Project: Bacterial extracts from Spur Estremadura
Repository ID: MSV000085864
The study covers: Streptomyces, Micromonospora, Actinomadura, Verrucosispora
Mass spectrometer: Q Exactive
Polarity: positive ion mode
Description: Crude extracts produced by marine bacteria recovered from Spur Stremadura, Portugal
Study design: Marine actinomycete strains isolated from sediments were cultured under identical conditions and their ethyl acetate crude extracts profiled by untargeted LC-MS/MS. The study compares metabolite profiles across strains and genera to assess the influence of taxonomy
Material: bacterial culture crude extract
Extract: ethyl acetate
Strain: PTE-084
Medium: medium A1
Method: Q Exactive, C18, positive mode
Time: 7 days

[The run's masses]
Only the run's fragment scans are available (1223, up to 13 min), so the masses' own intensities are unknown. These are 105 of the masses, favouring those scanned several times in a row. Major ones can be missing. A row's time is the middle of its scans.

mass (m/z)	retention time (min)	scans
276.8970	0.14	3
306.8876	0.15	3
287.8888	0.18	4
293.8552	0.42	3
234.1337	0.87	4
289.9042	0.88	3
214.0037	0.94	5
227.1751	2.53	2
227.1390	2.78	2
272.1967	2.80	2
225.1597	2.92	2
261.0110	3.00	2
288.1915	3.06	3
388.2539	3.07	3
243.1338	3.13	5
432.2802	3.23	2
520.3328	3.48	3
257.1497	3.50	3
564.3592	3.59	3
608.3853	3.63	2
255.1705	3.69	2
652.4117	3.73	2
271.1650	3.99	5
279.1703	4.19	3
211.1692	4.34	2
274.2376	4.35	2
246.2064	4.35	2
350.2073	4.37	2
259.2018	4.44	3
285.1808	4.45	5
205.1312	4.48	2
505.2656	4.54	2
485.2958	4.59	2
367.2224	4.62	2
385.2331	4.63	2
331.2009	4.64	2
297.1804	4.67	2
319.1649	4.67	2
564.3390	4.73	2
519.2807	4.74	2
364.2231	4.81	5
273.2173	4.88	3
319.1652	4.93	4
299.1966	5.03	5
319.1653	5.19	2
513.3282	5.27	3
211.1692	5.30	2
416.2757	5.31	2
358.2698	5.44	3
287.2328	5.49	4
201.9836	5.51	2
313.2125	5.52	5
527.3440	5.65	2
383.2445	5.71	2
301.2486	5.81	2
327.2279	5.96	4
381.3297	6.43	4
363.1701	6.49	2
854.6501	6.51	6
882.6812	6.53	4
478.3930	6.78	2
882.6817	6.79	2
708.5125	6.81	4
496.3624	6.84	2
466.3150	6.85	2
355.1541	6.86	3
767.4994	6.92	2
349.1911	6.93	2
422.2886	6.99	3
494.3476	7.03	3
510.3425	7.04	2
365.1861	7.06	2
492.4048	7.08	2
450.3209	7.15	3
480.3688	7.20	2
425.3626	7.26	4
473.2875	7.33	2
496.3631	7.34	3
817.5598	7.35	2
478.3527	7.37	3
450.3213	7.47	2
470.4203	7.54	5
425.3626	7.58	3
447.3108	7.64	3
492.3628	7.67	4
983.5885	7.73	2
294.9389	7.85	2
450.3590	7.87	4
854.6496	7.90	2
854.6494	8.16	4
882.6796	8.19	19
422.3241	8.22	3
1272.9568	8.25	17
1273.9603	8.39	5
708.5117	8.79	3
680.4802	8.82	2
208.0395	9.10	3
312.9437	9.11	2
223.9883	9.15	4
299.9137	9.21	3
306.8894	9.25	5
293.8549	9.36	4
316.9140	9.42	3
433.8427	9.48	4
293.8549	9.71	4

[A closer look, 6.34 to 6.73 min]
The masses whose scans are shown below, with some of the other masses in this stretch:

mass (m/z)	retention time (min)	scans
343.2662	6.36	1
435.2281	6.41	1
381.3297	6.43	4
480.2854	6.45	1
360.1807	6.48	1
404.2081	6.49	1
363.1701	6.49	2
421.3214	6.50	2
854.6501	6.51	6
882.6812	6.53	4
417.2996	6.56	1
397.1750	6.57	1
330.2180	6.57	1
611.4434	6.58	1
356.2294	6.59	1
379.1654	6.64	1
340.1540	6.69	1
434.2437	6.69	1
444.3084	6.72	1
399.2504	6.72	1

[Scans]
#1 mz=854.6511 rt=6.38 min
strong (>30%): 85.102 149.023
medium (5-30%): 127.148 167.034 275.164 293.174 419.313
Tentatively Diisononyl phthalate, CC(C)CCCCCCOC(=O)c1ccccc1C(=O)OCCCCCCC(C)C or a related isomer (C26H42O4, [2M+NH4]+). Another ion of the same compound would help confirm this.
Fragment ions:
  293.174 C17H25O4+
  275.164 C17H23O3+
  167.034 C8H7O4+
  149.023 C8H5O3+
  127.148 C9H19+
  85.102 C6H13+

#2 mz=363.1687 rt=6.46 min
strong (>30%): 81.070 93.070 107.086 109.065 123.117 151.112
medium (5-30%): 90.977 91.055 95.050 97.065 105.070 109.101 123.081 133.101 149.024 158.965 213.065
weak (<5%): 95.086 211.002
Best ion formula, uncertain: C22H23N2O3+.
Fragment ions:
  213.065 C12H9N2O2+
  151.112 C10H15O+
  149.024 C8H5O3+
  133.101 C10H13+
  123.117 C9H15+
  123.081 C8H11O+
  109.101 C8H13+
  109.065 C7H9O+
  107.086 C8H11+
  105.070 C8H9+
  97.065 C6H9O+
  95.086 C7H11+
  95.050 C6H7O+
  93.070 C7H9+
  91.055 C7H7+
  81.070 C6H9+

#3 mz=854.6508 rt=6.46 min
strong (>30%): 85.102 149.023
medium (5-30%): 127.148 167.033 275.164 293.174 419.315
Ion C52H88NO8+, likely [2M+NH4]+ of C26H42O4; structure open. Another ion of the same compound would help confirm this.
Fragment ions:
  419.315 C26H43O4+
  293.174 C17H25O4+
  275.164 C17H23O3+
  149.023 C8H5O3+
  127.148 C9H19+
  85.102 C6H13+

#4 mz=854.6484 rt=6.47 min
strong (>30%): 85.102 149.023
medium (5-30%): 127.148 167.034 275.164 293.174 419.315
Best ion formula, uncertain: C52H88NO8+. Another ion of the same compound would help confirm this.
Fragment ions:
  419.315 C26H43O4+
  293.174 C17H25O4+
  275.164 C17H23O3+
  167.034 C8H7O4+
  149.023 C8H5O3+
  127.148 C9H19+
  85.102 C6H13+

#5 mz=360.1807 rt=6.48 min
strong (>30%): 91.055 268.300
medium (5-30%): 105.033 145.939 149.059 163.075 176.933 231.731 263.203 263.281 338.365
Composition C20H26NO5+; not identified further. This scan alone may not settle the call.
Fragment ions:
  163.075 C10H11O2+
  149.059 C9H9O2+
  105.033 C7H5O+
  91.055 C7H7+

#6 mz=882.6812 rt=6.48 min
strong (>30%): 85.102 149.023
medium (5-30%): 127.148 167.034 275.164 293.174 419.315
Small ions: 127.148 C9H19+, 85.102 C6H13+.

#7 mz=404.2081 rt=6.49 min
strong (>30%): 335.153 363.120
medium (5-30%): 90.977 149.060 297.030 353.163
Best ion formula, uncertain: C22H30NO6+. This scan alone may not settle the call. Some main peaks are unassigned, so the spectrum may be mixed.

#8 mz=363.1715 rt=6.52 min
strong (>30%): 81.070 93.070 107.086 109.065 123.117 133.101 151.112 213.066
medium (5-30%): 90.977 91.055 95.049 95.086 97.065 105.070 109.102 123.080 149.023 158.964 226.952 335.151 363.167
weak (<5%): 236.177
Best ion formula, uncertain: C22H23N2O3+.
Fragment ions:
  363.167 C22H23N2O3+ precursor
  213.066 C12H9N2O2+
  151.112 C10H15O+
  149.023 C8H5O3+
  133.101 C10H13+
  123.117 C9H15+
  123.080 C8H11O+
  109.102 C8H13+
  109.065 C7H9O+
  107.086 C8H11+
  105.070 C8H9+
  97.065 C6H9O+
  95.086 C7H11+
  95.049 C6H7O+
  93.070 C7H9+
  91.055 C7H7+
  81.070 C6H9+

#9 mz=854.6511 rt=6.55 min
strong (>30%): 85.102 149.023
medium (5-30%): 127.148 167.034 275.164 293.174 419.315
Ion C52H88NO8+, likely [2M+NH4]+ of C26H42O4; structure open. Likely class: Benzene and substituted derivatives. Another ion of the same compound would help confirm this.
Fragment ions:
  419.315 C26H43O4+
  293.174 C17H25O4+
  275.164 C17H23O3+
  167.034 C8H7O4+
  149.023 C8H5O3+
  127.148 C9H19+
  85.102 C6H13+

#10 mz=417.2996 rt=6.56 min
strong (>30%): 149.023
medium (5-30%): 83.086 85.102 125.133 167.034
Ion C26H41O4+, likely [M+H]+ of C26H40O4; structure open.
Structure candidates for C26H40O4 [M+H]+, most likely first:
  CCCCCC=CCCOC(=O)c1ccccc1C(=O)OCCCCCCCCC (in silico) 13%
  other 87%
Fragment ions:
  167.034 C8H7O4+
  149.023 C8H5O3+
  125.133 C9H17+
  85.102 C6H13+
  83.086 C6H11+

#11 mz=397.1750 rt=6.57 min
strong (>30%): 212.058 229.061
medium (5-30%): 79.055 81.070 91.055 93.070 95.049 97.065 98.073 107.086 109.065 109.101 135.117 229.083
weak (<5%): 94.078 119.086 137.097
Candidate ion formulas, none certain: C22H25N2O5+ 0.36. Small ions: 135.117 C10H15+, 109.101 C8H13+, 109.065 C7H9O+, 107.086 C8H11+, 97.065 C6H9O+, 95.049 C6H7O+, 93.070 C7H9+, 91.055 C7H7+, 81.070 C6H9+, 79.055 C6H7+.

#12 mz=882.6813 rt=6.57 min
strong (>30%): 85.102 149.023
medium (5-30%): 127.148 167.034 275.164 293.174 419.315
Small ions: 127.148 C9H19+, 85.102 C6H13+.

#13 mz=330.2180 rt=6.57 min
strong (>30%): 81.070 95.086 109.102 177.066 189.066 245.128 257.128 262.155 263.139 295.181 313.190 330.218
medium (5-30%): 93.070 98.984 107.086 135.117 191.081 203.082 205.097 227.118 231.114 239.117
Formula C19H27N3O2 ([M+H]+), rings plus double bonds: 8. No structure assigned.
Fragment ions:
  330.218 C19H28N3O2+ precursor
  313.190 C19H25N2O2+ (loss of NH3)
  295.181 C19H23N2O+ (loss of H2O + NH3)
  262.155 C14H20N3O2+ (loss of C5H8)
  257.128 C15H17N2O2+ (loss of C4H11N)
  245.128 C14H17N2O2+ (loss of C5H11N)
  231.114 C13H15N2O2+ (loss of C6H13N)
  227.118 C14H15N2O+
  205.097 C11H13N2O2+
  203.082 C11H11N2O2+
  191.081 C10H11N2O2+
  189.066 C10H9N2O2+
  177.066 C9H9N2O2+
  135.117 C10H15+
  109.102 C8H13+
  107.086 C8H11+
  95.086 C7H11+
  93.070 C7H9+
  81.070 C6H9+

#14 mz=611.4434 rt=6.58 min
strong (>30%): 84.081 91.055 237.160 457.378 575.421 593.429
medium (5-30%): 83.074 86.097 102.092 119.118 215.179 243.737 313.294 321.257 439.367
Neutral losses: 2 H2O to 575.421. Small ions: 119.118 C5H15N2O+, 102.092 C5H12NO+, 91.055 C7H7+, 86.097 C5H12N+, 84.081 C5H10N+.

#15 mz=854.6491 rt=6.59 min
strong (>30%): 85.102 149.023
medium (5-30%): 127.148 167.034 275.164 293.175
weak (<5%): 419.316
Best ion formula, uncertain: C52H88NO8+. Another ion of the same compound would help confirm this.
Fragment ions:
  419.316 C26H43O4+
  293.175 C17H25O4+
  275.164 C17H23O3+
  167.034 C8H7O4+
  149.023 C8H5O3+
  127.148 C9H19+
  85.102 C6H13+

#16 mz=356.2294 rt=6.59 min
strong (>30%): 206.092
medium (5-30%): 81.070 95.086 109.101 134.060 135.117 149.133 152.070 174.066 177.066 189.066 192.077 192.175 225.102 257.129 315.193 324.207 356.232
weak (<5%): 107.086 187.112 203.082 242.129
Small ions: 149.133 C11H17+, 135.117 C10H15+, 109.101 C8H13+, 95.086 C7H11+, 81.070 C6H9+.

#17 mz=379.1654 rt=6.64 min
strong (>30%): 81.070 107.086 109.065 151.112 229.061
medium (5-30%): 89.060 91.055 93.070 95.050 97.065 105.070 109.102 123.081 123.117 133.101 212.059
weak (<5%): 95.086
Candidate ion formulas, none certain: C22H23N2O4+ 0.86. Top candidate: [M+H]+ of C22H22N2O4. Assuming C22H23N2O4+: fragments: 229.061 C12H9N2O3+, 151.112 C10H15O+, 133.101 C10H13+, 123.117 C9H15+, 123.081 C8H11O+, 109.102 C8H13+, 109.065 C7H9O+, 107.086 C8H11+, 105.070 C8H9+, 97.065 C6H9O+, 95.086 C7H11+, 95.050 C6H7O+, 93.070 C7H9+, 91.055 C7H7+, 81.070 C6H9+.

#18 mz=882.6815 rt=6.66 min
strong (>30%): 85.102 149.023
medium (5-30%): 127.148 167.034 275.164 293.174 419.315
Small ions: 127.148 C9H19+, 85.102 C6H13+.

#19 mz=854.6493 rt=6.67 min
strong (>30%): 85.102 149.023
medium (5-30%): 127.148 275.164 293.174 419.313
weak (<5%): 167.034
Ion C52H88NO8+, likely [2M+NH4]+ of C26H42O4; structure open. Another ion of the same compound would help confirm this.
Fragment ions:
  275.164 C17H23O3+
  167.034 C8H7O4+
  149.023 C8H5O3+
  127.148 C9H19+
  85.102 C6H13+

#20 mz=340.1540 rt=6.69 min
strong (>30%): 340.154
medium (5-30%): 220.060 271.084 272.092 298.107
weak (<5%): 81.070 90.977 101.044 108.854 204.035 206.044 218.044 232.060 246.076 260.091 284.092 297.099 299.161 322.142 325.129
Neutral losses: C3H6 to 298.107, C4H8 to 284.092, C5H8 to 272.092. Small ions: 81.070 C6H9+.

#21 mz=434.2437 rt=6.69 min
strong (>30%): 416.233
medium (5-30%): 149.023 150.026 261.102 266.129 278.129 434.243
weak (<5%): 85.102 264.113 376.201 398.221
Best ion formula, uncertain: C26H32N3O3+. Another ion of the same compound would help confirm this.
Fragment ions:
  434.243 C26H32N3O3+ precursor
  416.233 C26H30N3O2+ (loss of H2O)
  376.201 C23H26N3O2+ (loss of C3H6O)
  278.129 C17H16N3O+
  266.129 C16H16N3O+
  264.113 C16H14N3O+
  261.102 C17H13N2O+
  149.023 C8H5O3+
  85.102 C6H13+

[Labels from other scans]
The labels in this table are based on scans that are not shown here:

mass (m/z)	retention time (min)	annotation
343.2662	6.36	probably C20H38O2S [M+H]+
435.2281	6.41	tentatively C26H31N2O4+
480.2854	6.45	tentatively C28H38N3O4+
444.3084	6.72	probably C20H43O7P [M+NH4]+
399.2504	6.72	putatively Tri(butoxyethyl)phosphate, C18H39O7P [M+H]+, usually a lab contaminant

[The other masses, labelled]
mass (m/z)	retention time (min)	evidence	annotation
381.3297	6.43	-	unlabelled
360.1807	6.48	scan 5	probably C20H26NO5+
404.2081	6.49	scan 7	tentatively C22H30NO6+ (the spectrum may be mixed)
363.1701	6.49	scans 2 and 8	tentatively C22H23N2O3+
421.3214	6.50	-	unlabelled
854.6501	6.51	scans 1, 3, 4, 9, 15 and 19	tentatively Diisononyl phthalate or an isomer, C26H42O4 [2M+NH4]+, usually a lab contaminant
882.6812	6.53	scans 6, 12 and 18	unlabelled
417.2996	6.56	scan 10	probably C26H40O4 [M+H]+
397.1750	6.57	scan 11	unlabelled
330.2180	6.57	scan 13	probably C19H27N3O2 [M+H]+
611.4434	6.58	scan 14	unlabelled
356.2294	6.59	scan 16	unlabelled
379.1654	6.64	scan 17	unlabelled
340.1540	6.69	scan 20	unlabelled
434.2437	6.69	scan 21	tentatively C26H32N3O3+